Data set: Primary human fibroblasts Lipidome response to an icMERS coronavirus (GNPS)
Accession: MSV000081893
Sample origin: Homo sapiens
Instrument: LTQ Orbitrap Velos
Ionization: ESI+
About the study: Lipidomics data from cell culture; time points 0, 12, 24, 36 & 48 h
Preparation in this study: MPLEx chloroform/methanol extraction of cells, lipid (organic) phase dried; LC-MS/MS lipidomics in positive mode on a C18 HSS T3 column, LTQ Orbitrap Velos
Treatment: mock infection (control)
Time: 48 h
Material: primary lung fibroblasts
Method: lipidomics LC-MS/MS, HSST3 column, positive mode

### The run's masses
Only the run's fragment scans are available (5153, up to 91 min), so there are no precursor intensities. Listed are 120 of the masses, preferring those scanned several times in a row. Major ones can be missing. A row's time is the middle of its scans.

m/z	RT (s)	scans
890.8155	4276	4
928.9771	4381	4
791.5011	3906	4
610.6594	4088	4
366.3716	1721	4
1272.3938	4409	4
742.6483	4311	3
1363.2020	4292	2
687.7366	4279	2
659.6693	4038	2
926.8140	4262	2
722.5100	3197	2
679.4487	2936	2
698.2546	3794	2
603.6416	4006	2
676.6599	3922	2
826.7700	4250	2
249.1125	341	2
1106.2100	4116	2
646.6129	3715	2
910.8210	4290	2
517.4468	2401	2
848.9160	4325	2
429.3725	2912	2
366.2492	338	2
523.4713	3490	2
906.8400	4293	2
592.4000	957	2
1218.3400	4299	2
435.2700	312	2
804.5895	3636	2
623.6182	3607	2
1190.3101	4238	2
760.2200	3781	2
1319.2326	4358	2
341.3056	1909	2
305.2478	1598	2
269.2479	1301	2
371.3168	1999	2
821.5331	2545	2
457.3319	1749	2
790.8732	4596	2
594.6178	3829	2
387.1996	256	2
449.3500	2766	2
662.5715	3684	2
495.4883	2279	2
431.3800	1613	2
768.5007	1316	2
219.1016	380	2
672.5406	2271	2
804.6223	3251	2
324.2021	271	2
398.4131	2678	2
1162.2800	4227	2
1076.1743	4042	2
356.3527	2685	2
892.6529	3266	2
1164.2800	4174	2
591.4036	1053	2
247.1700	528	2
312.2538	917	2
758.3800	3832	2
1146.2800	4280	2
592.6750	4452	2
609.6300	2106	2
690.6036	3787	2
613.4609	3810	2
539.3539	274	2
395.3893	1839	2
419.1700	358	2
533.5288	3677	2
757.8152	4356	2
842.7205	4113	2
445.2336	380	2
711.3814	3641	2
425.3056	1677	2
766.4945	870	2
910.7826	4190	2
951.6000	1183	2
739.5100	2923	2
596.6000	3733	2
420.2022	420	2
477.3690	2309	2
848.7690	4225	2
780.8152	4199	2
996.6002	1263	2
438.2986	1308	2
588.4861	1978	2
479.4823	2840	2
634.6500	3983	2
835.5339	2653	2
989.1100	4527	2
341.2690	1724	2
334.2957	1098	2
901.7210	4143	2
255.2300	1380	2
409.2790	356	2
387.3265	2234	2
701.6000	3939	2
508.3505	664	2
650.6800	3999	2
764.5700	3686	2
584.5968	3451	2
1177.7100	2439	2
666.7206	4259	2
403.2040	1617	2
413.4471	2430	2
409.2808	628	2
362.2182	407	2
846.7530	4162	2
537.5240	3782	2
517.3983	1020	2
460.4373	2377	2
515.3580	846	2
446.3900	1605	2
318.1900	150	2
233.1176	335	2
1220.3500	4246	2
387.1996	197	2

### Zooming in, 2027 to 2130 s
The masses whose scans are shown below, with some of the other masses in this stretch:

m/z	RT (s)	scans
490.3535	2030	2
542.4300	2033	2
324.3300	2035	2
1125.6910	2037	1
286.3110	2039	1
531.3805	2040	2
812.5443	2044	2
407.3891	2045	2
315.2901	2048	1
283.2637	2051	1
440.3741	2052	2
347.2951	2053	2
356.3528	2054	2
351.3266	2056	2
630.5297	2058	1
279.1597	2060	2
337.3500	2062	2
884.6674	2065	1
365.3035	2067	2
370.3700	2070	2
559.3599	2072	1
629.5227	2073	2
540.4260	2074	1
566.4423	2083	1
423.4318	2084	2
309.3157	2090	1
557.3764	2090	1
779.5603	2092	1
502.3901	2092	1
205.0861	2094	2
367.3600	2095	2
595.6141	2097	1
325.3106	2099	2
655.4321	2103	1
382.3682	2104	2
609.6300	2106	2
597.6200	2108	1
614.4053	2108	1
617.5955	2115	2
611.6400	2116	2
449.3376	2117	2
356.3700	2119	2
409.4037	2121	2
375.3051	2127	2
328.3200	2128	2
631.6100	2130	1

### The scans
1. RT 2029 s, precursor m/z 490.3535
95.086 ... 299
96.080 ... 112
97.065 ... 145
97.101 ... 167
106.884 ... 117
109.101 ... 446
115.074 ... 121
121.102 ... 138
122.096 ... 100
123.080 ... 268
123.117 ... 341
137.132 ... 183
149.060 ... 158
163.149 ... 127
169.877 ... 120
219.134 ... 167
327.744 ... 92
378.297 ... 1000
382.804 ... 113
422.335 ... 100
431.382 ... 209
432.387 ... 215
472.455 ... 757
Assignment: Fragments with one fitting formula: 163.149 C12H19+, 137.132 C10H17+, 123.117 C9H15+, 121.102 C9H13+, 109.101 C8H13+, 97.101 C7H13+, 96.080 C6H10N+, 95.086 C7H11+.

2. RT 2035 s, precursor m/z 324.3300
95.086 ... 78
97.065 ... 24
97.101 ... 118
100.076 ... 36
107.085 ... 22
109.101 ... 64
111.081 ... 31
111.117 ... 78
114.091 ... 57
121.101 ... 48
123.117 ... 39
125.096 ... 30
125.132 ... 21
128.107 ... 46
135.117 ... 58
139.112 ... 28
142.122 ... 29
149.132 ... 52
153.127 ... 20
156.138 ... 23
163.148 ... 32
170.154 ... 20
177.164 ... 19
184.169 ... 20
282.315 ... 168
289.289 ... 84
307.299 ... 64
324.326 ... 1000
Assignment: Fragments with one fitting formula: 123.117 C9H15+, 121.101 C9H13+, 111.117 C8H15+, 109.101 C8H13+, 107.085 C8H11+, 97.101 C7H13+, 95.086 C7H11+.

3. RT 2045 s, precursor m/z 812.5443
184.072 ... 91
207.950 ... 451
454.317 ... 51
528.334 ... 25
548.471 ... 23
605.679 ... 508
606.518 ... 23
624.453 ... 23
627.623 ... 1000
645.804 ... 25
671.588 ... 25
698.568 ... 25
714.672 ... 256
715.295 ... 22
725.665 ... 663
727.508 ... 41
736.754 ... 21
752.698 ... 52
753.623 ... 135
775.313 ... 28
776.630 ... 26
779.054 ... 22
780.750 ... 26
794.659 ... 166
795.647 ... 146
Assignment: Tentative composition C44H79NO10P+. Some main peaks are unassigned, so the spectrum may be mixed.

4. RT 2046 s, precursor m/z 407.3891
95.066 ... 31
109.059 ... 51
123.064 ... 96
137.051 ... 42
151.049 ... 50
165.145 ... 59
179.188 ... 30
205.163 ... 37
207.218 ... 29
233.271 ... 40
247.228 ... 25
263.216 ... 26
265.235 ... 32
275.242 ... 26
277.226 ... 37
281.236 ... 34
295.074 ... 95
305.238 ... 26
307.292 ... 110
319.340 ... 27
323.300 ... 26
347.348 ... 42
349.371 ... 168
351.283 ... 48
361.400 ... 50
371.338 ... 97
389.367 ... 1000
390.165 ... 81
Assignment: Ion formula C27H51O2+; adduct and structure open. This scan alone may not settle the call. Some main peaks are unassigned, so the spectrum may be mixed.

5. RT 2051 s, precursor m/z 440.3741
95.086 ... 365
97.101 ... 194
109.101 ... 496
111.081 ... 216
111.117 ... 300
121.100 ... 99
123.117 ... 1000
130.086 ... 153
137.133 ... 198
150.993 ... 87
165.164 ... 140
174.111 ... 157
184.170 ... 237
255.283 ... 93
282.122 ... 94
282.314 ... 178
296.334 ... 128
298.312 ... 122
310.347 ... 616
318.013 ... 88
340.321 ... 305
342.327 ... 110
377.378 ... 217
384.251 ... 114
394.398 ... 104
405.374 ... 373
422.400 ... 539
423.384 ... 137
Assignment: Tentative composition C26H50NO4+. (p = 0.77).
Fragment ions:
- 95.086 C7H11+
- 97.101 C7H13+
- 109.101 C8H13+
- 111.081 C7H11O+
- 111.117 C8H15+
- 121.100 C9H13+
- 123.117 C9H15+
- 130.086 C6H12NO2+
- 137.133 C10H17+
- 165.164 C12H21+
- 174.111 C8H16NO3+
- 184.170 C11H22NO+
- 282.314 C19H40N+ loss of C7H10O4
- 298.312 C19H40NO+ loss of C7H10O3
- 310.347 C21H44N+ loss of C5H6O4
- 340.321 C21H42NO2+ loss of C5H8O2
- 342.327 C25H42+•

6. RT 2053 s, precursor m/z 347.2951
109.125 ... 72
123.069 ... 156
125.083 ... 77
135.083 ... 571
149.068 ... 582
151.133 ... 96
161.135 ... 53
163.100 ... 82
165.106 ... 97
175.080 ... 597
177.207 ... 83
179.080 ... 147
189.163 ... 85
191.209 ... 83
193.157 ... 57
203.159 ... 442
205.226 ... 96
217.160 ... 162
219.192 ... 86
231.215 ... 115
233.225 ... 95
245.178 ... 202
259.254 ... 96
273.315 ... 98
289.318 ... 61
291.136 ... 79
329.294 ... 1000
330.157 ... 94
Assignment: Ion formula C23H39O2+; adduct and structure open. This scan alone may not settle the call.

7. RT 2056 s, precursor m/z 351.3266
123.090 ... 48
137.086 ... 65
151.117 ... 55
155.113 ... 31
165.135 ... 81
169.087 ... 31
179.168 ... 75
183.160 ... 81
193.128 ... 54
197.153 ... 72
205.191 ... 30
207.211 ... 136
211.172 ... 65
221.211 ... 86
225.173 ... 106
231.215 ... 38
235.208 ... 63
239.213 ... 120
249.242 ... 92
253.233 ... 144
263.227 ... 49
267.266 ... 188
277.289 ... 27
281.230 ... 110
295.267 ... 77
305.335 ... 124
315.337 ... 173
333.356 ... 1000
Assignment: Ion formula C23H43O2+; adduct and structure open. This scan alone may not settle the call. Some main peaks are unassigned, so the spectrum may be mixed.

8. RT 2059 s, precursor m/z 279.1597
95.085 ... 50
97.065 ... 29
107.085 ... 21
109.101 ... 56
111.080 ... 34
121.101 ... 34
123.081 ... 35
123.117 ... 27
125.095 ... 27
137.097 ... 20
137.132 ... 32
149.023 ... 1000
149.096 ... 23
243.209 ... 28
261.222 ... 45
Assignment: Ion C16H23O4+, likely [M+H]+ of C16H22O4; structure open. (p = 0.95). Likely class: Benzene and substituted derivatives.
Fragment ions:
- 95.085 C7H11+ loss of C9H12O4
- 109.101 C8H13+ loss of C8H10O4
- 149.023 C8H5O3+ loss of C8H18O

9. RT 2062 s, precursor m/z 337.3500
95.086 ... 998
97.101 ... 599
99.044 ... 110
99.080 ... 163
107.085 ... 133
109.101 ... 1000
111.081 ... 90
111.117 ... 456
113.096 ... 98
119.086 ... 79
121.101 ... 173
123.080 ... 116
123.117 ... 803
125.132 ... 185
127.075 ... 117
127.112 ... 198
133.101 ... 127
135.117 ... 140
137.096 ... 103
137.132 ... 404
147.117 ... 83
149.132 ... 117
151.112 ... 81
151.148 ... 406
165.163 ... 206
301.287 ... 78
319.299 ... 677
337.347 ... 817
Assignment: Fragments with one fitting formula: 137.132 C10H17+, 135.117 C10H15+, 133.101 C10H13+, 125.132 C9H17+, 123.117 C9H15+, 121.101 C9H13+, 119.086 C9H11+, 111.117 C8H15+, 109.101 C8H13+, 107.085 C8H11+, 97.101 C7H13+, 95.086 C7H11+.

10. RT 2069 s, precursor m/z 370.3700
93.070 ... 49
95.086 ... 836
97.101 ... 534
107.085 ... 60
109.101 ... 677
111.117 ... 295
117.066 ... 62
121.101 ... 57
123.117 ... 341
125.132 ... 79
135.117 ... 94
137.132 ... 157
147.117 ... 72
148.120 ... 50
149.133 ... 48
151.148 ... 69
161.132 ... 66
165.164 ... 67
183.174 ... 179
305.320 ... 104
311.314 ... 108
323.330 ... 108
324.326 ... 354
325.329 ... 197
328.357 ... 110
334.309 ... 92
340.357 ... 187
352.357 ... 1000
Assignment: Formula candidates: C23H48NO2+, score 0.73. If right, neutral C23H47NO2, [M+H]+. Under C23H48NO2+: assigned product ions: 352.357 C23H46NO+, 340.357 C22H46NO+, 328.357 C21H46NO+, 324.326 C21H42NO+, 323.330 C22H43O+, 305.320 C22H41+, 183.174 C12H23O+, 165.164 C12H21+, 161.132 C12H17+, 151.148 C11H19+, 149.133 C11H17+, 147.117 C11H15+, 137.132 C10H17+, 135.117 C10H15+, 125.132 C9H17+, 123.117 C9H15+, 121.101 C9H13+, 111.117 C8H15+, 109.101 C8H13+, 107.085 C8H11+, 97.101 C7H13+, 95.086 C7H11+, 93.070 C7H9+.

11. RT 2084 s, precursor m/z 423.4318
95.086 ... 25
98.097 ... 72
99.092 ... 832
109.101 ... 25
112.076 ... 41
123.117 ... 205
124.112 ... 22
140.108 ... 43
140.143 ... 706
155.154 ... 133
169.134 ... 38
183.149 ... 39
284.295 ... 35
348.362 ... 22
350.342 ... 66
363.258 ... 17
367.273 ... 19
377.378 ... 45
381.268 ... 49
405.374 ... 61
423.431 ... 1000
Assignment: Ion C27H55N2O+, likely [M+H]+ of C27H54N2O; structure open. (p = 0.82).
Fragment ions:
- 98.097 C6H12N+
- 99.092 C5H11N2+
- 112.076 C6H10NO+
- 123.117 C9H15+
- 140.108 C8H14NO+
- 140.143 C9H18N+
- 155.154 C9H19N2+
- 169.134 C9H17N2O+
- 183.149 C10H19N2O+
- 284.295 C18H38NO+ loss of C9H17N
- 350.342 C23H44NO+ loss of C4H11N
- 377.378 C26H49O+ loss of CH6N2
- 423.431 C27H55N2O+ (precursor)
Structure candidates for C27H54N2O [M+H]+, most likely first:
- N-(2,2,6,6-tetramethylpiperidin-4-yl)octadecanamide, CCCCCCCCCCCCCCCCCC(=O)NC1CC(C)(C)NC(C)(C)C1: 0.46
- something else: 0.54

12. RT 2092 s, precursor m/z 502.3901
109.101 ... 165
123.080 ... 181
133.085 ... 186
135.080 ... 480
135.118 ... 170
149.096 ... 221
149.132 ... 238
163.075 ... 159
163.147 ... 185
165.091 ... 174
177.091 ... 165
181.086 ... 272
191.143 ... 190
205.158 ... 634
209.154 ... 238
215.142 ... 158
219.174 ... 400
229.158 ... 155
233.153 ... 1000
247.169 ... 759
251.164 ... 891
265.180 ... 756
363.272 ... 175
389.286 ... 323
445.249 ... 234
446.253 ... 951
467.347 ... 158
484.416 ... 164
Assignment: Fragments with one fitting formula: 149.132 C11H17+, 135.118 C10H15+, 109.101 C8H13+.

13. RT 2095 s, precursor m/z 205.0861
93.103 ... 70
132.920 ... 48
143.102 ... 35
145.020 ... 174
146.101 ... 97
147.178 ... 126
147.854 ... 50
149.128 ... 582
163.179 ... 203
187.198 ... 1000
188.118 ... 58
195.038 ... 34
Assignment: Ion formula C12H13O3+; adduct and structure open. This scan alone may not settle the call. Some main peaks are unassigned, so the spectrum may be mixed.

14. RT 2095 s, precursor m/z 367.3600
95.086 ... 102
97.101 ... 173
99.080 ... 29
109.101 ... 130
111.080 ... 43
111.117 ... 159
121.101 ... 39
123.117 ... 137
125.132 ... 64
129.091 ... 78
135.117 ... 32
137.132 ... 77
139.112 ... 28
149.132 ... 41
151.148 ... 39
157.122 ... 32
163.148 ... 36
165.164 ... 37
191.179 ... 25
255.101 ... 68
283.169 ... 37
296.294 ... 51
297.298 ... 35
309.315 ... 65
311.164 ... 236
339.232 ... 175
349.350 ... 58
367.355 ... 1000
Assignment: Tentative composition C24H47O2+. This scan alone may not settle the call. (p = 0.60).
Fragment ions:
- 95.086 C7H11+
- 97.101 C7H13+
- 99.080 C6H11O+
- 109.101 C8H13+
- 111.080 C7H11O+
- 111.117 C8H15+
- 121.101 C9H13+
- 123.117 C9H15+
- 125.132 C9H17+
- 129.091 C7H13O2+
- 135.117 C10H15+
- 137.132 C10H17+
- 139.112 C9H15O+
- 149.132 C11H17+
- 151.148 C11H19+
- 157.122 C9H17O2+
- 163.148 C12H19+
- 165.164 C12H21+
- 191.179 C14H23+
- 309.315 C21H41O+ loss of C3H6O
- 367.355 C24H47O2+ (precursor)

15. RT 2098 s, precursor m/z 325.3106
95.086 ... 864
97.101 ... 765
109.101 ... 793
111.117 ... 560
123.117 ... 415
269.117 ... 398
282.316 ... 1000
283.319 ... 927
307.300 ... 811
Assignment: Ion C21H41O2+, likely [M+H]+ of C21H40O2; structure open. (p = 0.70).
Fragment ions:
- 95.086 C7H11+
- 97.101 C7H13+
- 109.101 C8H13+
- 111.117 C8H15+
- 123.117 C9H15+
- 307.300 C21H39O+ loss of H2O

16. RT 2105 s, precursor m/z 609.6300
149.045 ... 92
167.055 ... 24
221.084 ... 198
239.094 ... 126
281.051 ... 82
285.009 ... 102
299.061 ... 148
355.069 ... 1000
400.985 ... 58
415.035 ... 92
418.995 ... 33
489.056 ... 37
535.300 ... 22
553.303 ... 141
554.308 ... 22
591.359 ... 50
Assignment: Reads as siloxane background ion. (p = 0.95)

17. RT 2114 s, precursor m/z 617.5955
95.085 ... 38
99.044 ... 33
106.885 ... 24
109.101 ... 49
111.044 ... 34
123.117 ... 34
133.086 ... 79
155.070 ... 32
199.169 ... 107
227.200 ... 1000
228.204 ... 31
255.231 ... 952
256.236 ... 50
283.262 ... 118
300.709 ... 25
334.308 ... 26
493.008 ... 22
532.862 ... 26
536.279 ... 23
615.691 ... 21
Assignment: Formula candidates: C40H77N2O2+, score 0.24.

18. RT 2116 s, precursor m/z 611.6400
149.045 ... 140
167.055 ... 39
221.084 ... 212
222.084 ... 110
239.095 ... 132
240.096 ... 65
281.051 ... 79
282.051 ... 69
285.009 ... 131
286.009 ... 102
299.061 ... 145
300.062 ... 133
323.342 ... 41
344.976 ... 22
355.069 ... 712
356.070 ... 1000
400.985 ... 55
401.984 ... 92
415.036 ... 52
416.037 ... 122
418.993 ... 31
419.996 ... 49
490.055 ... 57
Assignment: Reads as siloxane background ion. (p = 0.95)

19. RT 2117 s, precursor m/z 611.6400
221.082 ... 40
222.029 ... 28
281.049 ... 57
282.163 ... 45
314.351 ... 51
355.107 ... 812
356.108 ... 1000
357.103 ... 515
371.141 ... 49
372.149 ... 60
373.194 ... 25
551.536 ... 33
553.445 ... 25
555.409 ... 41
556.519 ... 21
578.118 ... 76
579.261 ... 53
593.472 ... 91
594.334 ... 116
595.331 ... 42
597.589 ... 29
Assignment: Reads as siloxane background ion. This scan alone may not settle the call. (p = 0.93)

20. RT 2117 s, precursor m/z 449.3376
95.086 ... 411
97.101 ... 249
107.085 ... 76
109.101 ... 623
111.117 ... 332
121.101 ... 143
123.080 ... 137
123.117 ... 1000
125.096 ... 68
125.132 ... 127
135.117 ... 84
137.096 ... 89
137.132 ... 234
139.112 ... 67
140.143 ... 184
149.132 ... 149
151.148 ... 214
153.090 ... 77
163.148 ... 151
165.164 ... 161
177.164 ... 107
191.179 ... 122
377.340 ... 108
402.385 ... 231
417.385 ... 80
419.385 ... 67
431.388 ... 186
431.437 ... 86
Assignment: Formula candidates: C26H45N2O4+, score 0.36. Fragments with one fitting formula: 165.164 C12H21+, 163.148 C12H19+, 151.148 C11H19+, 149.132 C11H17+, 140.143 C9H18N+, 137.132 C10H17+, 135.117 C10H15+, 125.132 C9H17+, 123.117 C9H15+, 121.101 C9H13+, 111.117 C8H15+, 109.101 C8H13+, 107.085 C8H11+, 97.101 C7H13+, 95.086 C7H11+.

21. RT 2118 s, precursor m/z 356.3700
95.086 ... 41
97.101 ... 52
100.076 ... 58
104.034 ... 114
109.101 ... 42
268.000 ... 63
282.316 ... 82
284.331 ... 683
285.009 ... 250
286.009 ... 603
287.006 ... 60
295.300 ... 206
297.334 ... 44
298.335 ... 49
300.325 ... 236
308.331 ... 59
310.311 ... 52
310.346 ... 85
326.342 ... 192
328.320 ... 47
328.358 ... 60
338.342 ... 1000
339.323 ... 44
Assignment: Fragments with one fitting formula: 104.034 C3H6NO3+, 97.101 C7H13+.

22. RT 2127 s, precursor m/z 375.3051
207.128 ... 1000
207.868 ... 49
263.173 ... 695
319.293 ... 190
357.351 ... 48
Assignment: Tentative composition C28H39+. This scan alone may not settle the call. Some main peaks are unassigned, so the spectrum may be mixed.

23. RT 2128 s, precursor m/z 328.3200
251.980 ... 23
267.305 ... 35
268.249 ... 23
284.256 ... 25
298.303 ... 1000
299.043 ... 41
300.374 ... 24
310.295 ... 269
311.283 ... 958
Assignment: Tentative composition C20H42NO2+.

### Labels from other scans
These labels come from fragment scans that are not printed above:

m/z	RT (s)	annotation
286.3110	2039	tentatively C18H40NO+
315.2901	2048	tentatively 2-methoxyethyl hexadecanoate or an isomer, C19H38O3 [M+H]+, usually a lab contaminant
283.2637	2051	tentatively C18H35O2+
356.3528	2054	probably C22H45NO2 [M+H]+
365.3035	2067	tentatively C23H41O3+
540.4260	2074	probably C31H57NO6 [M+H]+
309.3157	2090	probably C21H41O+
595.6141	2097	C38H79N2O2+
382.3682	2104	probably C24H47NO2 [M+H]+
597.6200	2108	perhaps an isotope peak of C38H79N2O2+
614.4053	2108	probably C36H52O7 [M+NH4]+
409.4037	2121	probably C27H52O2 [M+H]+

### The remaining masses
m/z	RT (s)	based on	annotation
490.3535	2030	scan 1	not assigned
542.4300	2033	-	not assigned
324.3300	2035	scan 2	not assigned
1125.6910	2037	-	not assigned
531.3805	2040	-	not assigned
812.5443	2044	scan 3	tentatively C44H79NO10P+ (the spectrum may be mixed)
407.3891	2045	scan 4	probably C27H51O2+ (the spectrum may be mixed)
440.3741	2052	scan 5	tentatively C26H50NO4+
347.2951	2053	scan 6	probably C23H39O2+
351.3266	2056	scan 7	probably C23H43O2+ (the spectrum may be mixed)
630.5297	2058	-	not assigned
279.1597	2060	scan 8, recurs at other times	probably C16H22O4 [M+H]+ (perhaps background, or a peak's tail)
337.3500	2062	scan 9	not assigned
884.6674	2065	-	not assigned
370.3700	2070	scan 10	not assigned
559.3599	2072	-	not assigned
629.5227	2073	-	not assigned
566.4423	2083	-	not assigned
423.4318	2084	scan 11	probably C27H54N2O [M+H]+
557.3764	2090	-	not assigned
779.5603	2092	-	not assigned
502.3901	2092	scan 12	not assigned
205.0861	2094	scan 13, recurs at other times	probably C12H13O3+ (the spectrum may be mixed) (perhaps background, or a peak's tail)
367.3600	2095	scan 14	tentatively C24H47O2+
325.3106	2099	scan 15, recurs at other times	probably C21H40O2 [M+H]+ (perhaps background, or a peak's tail)
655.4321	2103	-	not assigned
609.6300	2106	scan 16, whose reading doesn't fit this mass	not assigned
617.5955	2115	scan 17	not assigned
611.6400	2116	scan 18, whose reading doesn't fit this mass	not assigned
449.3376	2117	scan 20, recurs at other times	not assigned (perhaps background, or a peak's tail)
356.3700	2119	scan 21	not assigned
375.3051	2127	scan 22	tentatively C28H39+ (the spectrum may be mixed)
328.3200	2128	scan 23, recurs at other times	tentatively C20H42NO2+ (perhaps background, or a peak's tail)
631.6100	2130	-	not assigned